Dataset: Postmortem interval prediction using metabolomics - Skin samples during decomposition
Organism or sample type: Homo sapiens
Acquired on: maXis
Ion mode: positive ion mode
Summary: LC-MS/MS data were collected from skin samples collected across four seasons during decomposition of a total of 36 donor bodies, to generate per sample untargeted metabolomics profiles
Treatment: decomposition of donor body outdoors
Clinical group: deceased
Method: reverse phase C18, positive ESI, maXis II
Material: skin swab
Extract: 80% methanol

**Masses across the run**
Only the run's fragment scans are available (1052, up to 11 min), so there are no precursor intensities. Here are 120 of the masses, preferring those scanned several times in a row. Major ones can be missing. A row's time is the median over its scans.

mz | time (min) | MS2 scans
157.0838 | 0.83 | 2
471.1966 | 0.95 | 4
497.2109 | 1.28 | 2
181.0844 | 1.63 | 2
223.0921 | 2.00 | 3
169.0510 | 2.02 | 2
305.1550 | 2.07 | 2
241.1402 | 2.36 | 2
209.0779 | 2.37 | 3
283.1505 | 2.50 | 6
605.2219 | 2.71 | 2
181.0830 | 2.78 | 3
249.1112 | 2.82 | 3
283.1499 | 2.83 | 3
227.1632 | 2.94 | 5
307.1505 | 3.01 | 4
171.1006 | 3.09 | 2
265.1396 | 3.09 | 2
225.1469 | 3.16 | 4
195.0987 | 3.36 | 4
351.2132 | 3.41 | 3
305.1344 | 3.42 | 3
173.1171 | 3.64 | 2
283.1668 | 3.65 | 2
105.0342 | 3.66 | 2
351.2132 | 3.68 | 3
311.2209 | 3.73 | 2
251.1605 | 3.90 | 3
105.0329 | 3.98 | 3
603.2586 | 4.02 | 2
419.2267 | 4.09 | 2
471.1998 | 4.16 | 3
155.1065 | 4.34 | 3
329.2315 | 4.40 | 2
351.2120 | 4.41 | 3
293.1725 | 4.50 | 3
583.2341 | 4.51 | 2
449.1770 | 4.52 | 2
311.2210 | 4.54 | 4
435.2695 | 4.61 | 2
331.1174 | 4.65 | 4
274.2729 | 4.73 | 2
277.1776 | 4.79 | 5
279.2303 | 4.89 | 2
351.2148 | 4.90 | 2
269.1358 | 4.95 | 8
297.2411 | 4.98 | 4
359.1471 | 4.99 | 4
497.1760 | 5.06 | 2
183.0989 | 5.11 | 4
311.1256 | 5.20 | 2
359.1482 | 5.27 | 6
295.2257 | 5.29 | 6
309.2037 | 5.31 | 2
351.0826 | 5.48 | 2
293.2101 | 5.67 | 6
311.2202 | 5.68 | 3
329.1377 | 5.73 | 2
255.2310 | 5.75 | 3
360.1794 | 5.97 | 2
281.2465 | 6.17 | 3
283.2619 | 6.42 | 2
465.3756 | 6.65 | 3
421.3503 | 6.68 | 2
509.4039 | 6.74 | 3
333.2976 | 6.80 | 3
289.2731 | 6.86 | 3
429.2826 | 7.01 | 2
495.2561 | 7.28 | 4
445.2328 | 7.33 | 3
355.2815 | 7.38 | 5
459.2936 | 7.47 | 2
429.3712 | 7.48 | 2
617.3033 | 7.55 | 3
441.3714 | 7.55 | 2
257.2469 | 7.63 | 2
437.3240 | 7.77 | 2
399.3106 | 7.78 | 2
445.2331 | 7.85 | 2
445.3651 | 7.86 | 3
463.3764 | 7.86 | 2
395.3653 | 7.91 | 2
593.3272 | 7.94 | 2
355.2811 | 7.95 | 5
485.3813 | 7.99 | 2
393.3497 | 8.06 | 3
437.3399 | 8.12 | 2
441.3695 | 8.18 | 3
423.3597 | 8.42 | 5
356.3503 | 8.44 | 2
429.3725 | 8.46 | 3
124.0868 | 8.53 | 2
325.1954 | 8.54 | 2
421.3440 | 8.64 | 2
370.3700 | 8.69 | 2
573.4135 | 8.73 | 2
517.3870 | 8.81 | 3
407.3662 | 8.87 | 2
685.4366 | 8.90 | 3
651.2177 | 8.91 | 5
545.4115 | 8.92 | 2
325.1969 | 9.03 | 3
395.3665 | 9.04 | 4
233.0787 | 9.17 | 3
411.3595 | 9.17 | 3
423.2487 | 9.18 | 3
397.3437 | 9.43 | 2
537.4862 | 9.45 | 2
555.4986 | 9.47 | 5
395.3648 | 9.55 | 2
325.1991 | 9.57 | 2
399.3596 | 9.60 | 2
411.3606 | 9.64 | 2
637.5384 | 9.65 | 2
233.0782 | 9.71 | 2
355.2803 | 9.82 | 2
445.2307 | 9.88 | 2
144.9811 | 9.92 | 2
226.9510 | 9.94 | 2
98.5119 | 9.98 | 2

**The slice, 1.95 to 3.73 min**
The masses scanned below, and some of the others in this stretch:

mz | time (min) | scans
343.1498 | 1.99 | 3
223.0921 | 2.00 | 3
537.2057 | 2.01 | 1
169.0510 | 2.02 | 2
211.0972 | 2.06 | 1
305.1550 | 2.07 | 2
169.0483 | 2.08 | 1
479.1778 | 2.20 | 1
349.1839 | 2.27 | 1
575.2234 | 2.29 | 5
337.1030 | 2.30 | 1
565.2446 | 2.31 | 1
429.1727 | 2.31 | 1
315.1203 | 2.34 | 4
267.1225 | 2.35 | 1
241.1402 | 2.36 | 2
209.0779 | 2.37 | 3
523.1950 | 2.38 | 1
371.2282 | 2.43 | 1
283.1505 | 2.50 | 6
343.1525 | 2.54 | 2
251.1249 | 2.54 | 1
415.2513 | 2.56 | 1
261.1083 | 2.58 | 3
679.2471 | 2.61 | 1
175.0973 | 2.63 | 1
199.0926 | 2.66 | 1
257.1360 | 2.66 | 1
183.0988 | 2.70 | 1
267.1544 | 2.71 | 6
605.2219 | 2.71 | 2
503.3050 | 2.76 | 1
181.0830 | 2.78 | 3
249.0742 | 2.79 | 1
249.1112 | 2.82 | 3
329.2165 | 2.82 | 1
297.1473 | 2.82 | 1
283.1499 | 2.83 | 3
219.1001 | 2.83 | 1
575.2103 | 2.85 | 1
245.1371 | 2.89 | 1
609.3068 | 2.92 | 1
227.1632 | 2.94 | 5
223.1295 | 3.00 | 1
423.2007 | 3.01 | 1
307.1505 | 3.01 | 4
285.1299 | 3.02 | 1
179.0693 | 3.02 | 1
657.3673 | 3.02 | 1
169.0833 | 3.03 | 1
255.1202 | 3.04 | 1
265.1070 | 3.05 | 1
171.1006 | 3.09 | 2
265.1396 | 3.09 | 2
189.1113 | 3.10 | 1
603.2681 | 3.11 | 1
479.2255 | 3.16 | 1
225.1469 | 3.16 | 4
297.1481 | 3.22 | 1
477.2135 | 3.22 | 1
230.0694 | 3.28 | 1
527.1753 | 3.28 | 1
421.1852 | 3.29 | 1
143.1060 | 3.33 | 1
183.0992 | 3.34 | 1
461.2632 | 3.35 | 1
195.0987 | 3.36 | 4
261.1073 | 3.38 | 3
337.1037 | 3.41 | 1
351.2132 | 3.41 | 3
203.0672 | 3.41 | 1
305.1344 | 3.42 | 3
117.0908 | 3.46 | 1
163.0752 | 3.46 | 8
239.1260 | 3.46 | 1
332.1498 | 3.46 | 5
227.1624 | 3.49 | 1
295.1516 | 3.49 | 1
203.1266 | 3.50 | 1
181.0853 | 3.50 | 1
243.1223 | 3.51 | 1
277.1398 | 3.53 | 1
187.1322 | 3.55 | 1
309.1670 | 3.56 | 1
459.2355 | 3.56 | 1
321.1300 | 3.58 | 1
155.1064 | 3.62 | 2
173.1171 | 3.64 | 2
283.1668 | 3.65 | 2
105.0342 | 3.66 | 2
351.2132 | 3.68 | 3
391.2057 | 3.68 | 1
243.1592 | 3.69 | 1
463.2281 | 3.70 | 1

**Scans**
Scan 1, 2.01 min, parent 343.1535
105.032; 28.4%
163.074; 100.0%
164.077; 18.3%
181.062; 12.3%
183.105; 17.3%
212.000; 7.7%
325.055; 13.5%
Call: Tentatively Di(propylene glycol) dibenzoate, CC(COCC(C)OC(=O)c1ccccc1)OC(=O)c1ccccc1 (C20H22O5, [M+H]+). A better scan would help confirm this. Confidence 0.50.
Annotated peaks:
163.074: C10H11O2+
105.032: C7H5O+
Ranked candidates for C20H22O5 [M+H]+:
0.50 Di(propylene glycol) dibenzoate, CC(COCC(C)OC(=O)c1ccccc1)OC(=O)c1ccccc1
0.07 3-(3-benzoyloxypropoxy)propyl benzoate, O=C(OCCCOCCCOC(=O)c1ccccc1)c1ccccc1
0.06 2-(2-benzoyloxypropoxy)propyl benzoate, CC(COC(=O)c1ccccc1)OCC(C)OC(=O)c1ccccc1
0.37 not listed

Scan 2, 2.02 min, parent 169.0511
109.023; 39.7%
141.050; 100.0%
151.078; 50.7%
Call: Best ion formula, uncertain: C8H9O4+. A better scan would help confirm this.

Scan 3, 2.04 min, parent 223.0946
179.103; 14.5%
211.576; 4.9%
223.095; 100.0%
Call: Best ion formula, uncertain: C12H15O4+. A better scan would help confirm this.

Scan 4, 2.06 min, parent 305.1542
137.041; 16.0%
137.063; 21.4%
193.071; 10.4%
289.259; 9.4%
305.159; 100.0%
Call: Best ion formula, uncertain: C12H26NaO7+. Another ion of the same compound would help confirm this.

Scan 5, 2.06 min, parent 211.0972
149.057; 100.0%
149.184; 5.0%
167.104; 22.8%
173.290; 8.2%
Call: The ion is C11H15O4+. A better scan would help confirm this. Some main peaks are unassigned, so the spectrum may be mixed.

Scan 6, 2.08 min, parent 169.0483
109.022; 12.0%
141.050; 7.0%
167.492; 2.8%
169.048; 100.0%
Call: The ion is C8H9O4+. A better scan would help confirm this.

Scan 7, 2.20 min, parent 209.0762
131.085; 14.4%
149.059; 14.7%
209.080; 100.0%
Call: Best ion formula, uncertain: C9H14NaO4+. A better scan would help confirm this. Confidence 0.70.

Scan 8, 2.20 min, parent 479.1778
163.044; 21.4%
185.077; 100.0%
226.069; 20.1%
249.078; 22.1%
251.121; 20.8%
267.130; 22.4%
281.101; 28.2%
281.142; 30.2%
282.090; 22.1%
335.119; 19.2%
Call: The ion is C20H31O13+. A better scan would help confirm this.

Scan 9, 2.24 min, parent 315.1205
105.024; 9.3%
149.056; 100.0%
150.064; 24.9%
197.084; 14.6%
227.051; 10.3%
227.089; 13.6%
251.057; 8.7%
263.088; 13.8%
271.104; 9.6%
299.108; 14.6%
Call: Best ion formula, uncertain: C18H19O5+. A better scan would help confirm this. Some main peaks are unassigned, so the spectrum may be mixed.

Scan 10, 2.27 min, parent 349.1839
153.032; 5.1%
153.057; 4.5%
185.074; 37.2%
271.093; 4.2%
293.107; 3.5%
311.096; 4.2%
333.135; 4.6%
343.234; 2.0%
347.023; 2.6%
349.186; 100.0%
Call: Best ion formula, uncertain: C14H30NaO8+. Another ion of the same compound would help confirm this.

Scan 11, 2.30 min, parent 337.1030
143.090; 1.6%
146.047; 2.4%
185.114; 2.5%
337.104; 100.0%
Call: The ion is C18H18NaO5+. Another ion of the same compound would help confirm this.

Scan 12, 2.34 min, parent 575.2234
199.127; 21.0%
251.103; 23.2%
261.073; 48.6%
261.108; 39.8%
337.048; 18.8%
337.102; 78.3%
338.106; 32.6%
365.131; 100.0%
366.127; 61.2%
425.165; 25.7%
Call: Best ion formula, uncertain: C31H36NaO9+. A better scan would help confirm this.

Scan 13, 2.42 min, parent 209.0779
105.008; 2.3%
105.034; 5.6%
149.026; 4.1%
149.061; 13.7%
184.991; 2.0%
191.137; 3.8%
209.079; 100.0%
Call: Best ion formula, uncertain: C11H13O4+. A better scan would help confirm this. Confidence 0.77.
Annotated peaks:
209.079: C11H13O4+ precursor
149.061: C9H9O2+
105.034: C7H5O+
Ranked candidates for C11H12O4 [M+H]+:
0.20 3,3-dimethoxy-1-phenylpropane-1,2-dione, COC(OC)C(=O)C(=O)c1ccccc1
0.80 not listed

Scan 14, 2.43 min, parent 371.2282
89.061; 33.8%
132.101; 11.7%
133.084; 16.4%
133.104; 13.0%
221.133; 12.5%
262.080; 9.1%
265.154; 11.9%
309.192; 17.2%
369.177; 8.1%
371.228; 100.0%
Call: The ion is C16H35O9+. A better scan would help confirm this.

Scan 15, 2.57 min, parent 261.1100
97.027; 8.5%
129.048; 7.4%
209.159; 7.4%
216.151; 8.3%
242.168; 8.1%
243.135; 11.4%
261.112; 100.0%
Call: Best ion formula, uncertain: C13H18NaO4+. Another ion of the same compound would help confirm this.

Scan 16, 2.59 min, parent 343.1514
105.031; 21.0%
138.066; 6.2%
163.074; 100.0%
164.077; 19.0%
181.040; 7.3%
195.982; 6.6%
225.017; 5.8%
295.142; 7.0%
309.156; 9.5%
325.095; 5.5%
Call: [M+H]+ of C20H22O5, probably Di(propylene glycol) dibenzoate, CC(COCC(C)OC(=O)c1ccccc1)OC(=O)c1ccccc1. A better scan would help confirm this. Confidence 0.76.
Annotated peaks:
163.074: C10H11O2+ (piece *CC(C)OC(=O)c1ccccc1)
Ranked candidates for C20H22O5 [M+H]+:
0.76 Di(propylene glycol) dibenzoate, CC(COCC(C)OC(=O)c1ccccc1)OC(=O)c1ccccc1
0.05 2-(2-benzoyloxypropoxy)propyl benzoate, CC(COC(=O)c1ccccc1)OCC(C)OC(=O)c1ccccc1
0.04 3-(3-benzoyloxypropoxy)propyl benzoate, O=C(OCCCOCCCOC(=O)c1ccccc1)c1ccccc1
0.15 not listed

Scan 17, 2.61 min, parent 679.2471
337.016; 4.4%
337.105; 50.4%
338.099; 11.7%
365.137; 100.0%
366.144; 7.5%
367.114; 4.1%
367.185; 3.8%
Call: Tentative formulas, best first: C35H39N2O12+ 0.11.

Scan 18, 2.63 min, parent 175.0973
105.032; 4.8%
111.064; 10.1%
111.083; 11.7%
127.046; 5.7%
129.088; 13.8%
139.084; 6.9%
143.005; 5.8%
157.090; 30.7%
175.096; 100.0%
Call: The ion is C8H15O4+. A better scan would help confirm this.

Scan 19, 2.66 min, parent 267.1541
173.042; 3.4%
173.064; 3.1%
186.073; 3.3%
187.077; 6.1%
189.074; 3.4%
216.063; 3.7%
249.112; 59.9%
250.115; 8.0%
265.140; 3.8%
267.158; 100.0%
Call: Best ion formula, uncertain: C13H24NaO4+. A better scan would help confirm this.

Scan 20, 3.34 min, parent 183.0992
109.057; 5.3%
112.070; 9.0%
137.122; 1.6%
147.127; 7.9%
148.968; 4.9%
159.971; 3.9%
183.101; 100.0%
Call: The ion is C10H15O3+. A better scan would help confirm this.

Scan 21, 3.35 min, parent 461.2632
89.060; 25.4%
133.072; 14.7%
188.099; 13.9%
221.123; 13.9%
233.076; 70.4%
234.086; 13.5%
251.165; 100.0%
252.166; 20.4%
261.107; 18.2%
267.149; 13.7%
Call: By mass alone: 89.060 C4H9O2+. Possible markers: 89.060 (polyethylene glycol unit).

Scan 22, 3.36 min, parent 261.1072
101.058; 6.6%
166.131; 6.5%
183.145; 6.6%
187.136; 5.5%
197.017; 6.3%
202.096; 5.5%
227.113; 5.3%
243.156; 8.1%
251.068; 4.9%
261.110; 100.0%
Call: Best ion formula, uncertain: C13H18NaO4+. Another ion of the same compound would help confirm this.

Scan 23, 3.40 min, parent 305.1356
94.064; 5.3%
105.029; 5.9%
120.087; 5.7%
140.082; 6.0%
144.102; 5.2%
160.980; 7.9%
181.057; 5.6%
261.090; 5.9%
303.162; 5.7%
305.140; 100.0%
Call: Best ion formula, uncertain: C15H22NaO5+. Another ion of the same compound would help confirm this.

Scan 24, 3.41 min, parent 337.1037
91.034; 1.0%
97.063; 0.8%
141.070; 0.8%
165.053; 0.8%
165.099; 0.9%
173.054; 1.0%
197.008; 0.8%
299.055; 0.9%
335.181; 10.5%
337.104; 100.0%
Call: Best ion formula, uncertain: C18H18NaO5+. Another ion of the same compound would help confirm this.

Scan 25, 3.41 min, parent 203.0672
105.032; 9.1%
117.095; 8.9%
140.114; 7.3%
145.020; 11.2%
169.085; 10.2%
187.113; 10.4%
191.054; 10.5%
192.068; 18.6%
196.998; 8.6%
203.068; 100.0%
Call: The ion is C10H12NaO3+. Another ion of the same compound would help confirm this.

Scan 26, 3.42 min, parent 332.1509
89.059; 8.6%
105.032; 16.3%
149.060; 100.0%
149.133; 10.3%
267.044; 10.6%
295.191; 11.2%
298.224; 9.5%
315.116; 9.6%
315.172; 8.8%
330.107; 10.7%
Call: Best ion formula, uncertain: C18H22NO5+. A better scan would help confirm this. Confidence 0.82.
Annotated peaks:
149.133: C11H17+
149.060: C9H9O2+
105.032: C7H5O+

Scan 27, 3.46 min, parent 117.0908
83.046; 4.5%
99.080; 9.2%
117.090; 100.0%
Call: Likely formula C6H12O2 ([M+H]+, ion C6H13O2+). A better scan would help confirm this. Confidence 0.93.
Annotated peaks:
117.090: C6H13O2+ precursor
99.080: C6H11O+
Ranked candidates for C6H12O2 [M+H]+:
0.17 hexanoate, CCCCCC(=O)O
0.11 2-Methylvaleric Acid, CCCC(C)C(=O)O
0.07 Butyl acetate, CCCCOC(C)=O
0.06 Methyl (R)-2-methylbutanoate, CCC(C)C(=O)OC
0.06 2-ethylbutyric acid, CCC(CC)C(=O)O
0.53 not listed

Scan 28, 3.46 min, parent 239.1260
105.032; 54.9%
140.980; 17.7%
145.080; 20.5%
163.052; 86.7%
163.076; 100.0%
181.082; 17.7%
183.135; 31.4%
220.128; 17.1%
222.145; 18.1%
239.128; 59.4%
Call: The ion is C13H19O4+. A better scan would help confirm this. Some main peaks are unassigned, so the spectrum may be mixed.

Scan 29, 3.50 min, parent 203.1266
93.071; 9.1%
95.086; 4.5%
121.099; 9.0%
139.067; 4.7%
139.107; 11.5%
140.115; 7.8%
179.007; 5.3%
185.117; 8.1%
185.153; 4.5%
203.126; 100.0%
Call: Likely formula C10H18O4 ([M+H]+, ion C10H19O4+).

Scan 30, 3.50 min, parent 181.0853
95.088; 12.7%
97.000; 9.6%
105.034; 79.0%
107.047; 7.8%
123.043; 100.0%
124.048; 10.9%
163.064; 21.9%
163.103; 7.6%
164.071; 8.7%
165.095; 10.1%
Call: Likely formula C10H12O3 ([M+H]+, ion C10H13O3+). Confidence 0.79.
Annotated peaks:
123.043: C7H7O2+
107.047: C7H7O+
105.034: C7H5O+
Ranked candidates for C10H12O3 [M+H]+:
0.17 2-hydroxypropyl benzoate, CC(O)COC(=O)c1ccccc1
0.05 1-hydroxypropan-2-yl benzoate, CC(CO)OC(=O)c1ccccc1
0.04 3-hydroxypropyl benzoate, O=C(OCCCO)c1ccccc1
0.74 not listed

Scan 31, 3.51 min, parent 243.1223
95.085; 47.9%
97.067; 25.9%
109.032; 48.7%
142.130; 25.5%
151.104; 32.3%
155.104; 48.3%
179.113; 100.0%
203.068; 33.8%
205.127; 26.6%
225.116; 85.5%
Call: Best ion formula, uncertain: C12H19O5+. A better scan would help confirm this. Some main peaks are unassigned, so the spectrum may be mixed.

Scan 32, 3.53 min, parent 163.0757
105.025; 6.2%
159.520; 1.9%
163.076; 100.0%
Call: The ion is C10H11O2+. A better scan would help confirm this.

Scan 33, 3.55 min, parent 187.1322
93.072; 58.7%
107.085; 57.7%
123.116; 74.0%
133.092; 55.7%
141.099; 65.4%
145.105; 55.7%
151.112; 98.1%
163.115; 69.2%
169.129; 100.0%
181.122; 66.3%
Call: Losses from the precursor: 2 H2O to 151.112, CH2O2 + H2O to 123.116.

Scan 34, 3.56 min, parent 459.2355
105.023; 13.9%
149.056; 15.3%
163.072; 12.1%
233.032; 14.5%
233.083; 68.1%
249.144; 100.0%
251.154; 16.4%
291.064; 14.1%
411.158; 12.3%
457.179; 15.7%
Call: Best ion formula, uncertain: C26H35O7+. A better scan would help confirm this. Some main peaks are unassigned, so the spectrum may be mixed.

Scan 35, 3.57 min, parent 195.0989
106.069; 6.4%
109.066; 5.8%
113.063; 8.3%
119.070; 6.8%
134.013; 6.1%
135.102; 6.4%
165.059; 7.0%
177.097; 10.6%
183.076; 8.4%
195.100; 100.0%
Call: Best ion formula, uncertain: C11H15O3+. A better scan would help confirm this.

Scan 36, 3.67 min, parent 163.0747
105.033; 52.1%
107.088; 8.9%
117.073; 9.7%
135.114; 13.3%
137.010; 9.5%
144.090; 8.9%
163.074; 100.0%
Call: Likely formula C10H10O2 ([M+H]+, ion C10H11O2+). Confidence 0.78.
Annotated peaks:
163.074: C10H11O2+ precursor
105.033: C7H5O+
Ranked candidates:
0.29 Allyl benzoate, C=CCOC(=O)c1ccccc1 as [M+H]+
0.19 Benzoylacetone, CC(=O)CC(=O)c1ccccc1 as [M+H]+
0.04 cyclopropyl benzoate, O=C(OC1CC1)c1ccccc1 as [M+H]+
0.04 3-hydroxypropyl benzoate, O=C(OCCCO)c1ccccc1 as [M+H-H2O]+
0.44 not listed

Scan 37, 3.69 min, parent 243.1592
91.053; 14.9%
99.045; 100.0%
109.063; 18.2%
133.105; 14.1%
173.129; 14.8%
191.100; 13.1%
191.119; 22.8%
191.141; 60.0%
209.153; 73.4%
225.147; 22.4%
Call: Best ion formula, uncertain: C13H23O4+.

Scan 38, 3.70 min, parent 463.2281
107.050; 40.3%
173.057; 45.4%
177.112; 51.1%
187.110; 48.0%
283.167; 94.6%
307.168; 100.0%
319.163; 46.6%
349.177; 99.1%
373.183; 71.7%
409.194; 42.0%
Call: Likely formula C25H34O8 ([M+H]+, ion C25H35O8+). A better scan would help confirm this. Confidence 0.82.
Annotated peaks:
349.177: C23H25O3+
283.167: C19H23O2+
187.110: C13H15O+
177.112: C8H17O4+
107.050: C7H7O+

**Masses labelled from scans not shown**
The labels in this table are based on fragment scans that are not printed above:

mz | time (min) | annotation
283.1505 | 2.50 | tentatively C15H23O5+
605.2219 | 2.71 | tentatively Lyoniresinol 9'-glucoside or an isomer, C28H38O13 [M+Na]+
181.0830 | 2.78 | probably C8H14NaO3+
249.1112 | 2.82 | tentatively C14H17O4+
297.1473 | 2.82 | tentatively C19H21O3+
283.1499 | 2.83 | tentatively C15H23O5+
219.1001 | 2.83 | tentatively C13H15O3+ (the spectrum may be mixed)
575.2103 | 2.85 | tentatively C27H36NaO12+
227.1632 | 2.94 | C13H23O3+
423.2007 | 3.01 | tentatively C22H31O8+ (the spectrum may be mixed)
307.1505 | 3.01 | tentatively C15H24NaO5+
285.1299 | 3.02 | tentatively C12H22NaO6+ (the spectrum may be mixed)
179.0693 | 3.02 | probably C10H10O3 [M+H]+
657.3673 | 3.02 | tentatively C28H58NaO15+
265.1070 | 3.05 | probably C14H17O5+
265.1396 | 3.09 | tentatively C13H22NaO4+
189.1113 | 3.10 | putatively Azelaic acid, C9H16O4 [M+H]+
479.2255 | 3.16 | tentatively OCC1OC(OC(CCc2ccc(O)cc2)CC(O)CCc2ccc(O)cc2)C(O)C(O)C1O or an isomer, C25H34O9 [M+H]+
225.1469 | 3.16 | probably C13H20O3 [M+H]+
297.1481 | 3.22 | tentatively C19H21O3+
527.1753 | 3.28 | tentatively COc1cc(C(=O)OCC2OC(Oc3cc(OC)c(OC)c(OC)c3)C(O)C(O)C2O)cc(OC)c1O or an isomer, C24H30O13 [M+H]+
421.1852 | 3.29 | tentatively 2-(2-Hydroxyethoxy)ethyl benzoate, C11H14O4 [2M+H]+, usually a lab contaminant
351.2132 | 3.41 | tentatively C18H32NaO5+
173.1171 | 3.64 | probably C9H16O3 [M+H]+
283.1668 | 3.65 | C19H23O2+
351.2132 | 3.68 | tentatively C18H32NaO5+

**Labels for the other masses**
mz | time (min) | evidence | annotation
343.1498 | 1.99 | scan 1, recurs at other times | tentatively Di(propylene glycol) dibenzoate, C20H22O5 [M+H]+, usually a lab contaminant (perhaps background, or a peak's tail)
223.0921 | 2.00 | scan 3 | tentatively C12H15O4+
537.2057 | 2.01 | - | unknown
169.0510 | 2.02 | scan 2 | tentatively C8H9O4+
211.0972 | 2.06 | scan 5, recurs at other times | probably C11H15O4+ (the spectrum may be mixed) (perhaps background, or a peak's tail)
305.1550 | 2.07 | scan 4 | tentatively C12H26NaO7+
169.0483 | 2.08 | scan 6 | probably C8H9O4+
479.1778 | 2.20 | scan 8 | probably C20H31O13+
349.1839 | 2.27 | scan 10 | tentatively C14H30NaO8+
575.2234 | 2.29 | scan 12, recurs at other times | tentatively C31H36NaO9+ (perhaps background, or a peak's tail)
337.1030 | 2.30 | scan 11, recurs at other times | probably C18H18NaO5+ (perhaps background, or a peak's tail)
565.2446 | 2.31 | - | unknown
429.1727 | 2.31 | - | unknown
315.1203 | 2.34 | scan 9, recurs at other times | tentatively C18H19O5+ (the spectrum may be mixed) (perhaps background, or a peak's tail)
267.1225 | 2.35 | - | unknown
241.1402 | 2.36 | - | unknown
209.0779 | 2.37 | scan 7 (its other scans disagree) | tentatively C9H14NaO4+
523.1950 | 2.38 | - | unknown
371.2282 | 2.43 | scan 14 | probably C16H35O9+
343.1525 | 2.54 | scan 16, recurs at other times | likely Di(propylene glycol) dibenzoate, C20H22O5 [M+H]+, usually a lab contaminant (perhaps background, or a peak's tail)
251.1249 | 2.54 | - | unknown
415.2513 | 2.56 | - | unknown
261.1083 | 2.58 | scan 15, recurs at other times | tentatively C13H18NaO4+ (perhaps background, or a peak's tail)
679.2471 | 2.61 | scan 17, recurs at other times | unknown (perhaps background, or a peak's tail)
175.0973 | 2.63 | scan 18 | probably C8H15O4+
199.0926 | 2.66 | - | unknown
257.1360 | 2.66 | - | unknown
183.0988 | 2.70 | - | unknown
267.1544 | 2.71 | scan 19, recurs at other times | tentatively C13H24NaO4+ (perhaps background, or a peak's tail)
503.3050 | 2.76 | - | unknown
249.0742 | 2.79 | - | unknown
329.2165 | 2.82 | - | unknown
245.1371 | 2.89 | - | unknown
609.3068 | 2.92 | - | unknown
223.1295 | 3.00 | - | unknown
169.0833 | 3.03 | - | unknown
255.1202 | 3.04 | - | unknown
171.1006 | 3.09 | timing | probably [M+H-H2O]+ of the molecule that gives 189.1113 (putatively Azelaic acid)
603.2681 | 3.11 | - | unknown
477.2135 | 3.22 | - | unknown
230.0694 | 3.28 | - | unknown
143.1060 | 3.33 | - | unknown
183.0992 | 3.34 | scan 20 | probably C10H15O3+
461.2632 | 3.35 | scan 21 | unknown
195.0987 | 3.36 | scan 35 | tentatively C11H15O3+
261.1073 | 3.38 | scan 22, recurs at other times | tentatively C13H18NaO4+ (perhaps background, or a peak's tail)
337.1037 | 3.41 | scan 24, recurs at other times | tentatively C18H18NaO5+ (perhaps background, or a peak's tail)
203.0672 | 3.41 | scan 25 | probably C10H12NaO3+
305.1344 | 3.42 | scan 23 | tentatively C15H22NaO5+
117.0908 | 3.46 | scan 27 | probably C6H12O2 [M+H]+
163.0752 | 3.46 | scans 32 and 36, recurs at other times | probably C10H10O2 [M+H]+ (perhaps background, or a peak's tail)
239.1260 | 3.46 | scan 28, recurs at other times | probably C13H19O4+ (the spectrum may be mixed) (perhaps background, or a peak's tail)
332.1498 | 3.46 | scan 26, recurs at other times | tentatively C18H22NO5+ (perhaps background, or a peak's tail)
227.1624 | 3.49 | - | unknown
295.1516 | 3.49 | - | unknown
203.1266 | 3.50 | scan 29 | probably C10H18O4 [M+H]+
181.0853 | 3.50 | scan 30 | probably C10H12O3 [M+H]+
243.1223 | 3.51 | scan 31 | tentatively C12H19O5+ (the spectrum may be mixed)
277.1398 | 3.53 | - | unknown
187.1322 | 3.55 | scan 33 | unknown
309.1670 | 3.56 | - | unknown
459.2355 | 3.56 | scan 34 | tentatively C26H35O7+ (the spectrum may be mixed)
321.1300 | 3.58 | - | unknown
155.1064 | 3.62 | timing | probably [M+H-H2O]+ of the molecule that gives 173.1171 (C9H16O3)
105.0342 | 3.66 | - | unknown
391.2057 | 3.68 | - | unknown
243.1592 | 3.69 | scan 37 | tentatively C13H23O4+
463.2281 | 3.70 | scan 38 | probably C25H34O8 [M+H]+

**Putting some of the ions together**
- At 3.10 min, 2 masses probably come from one molecule, putatively Azelaic acid (C9H16O4): 189.1113 [M+H]+ and 171.1006 [M+H-H2O]+.
- At 3.64 min, 2 masses probably come from one molecule, C9H16O3: 173.1171 [M+H]+ and 155.1064 [M+H-H2O]+.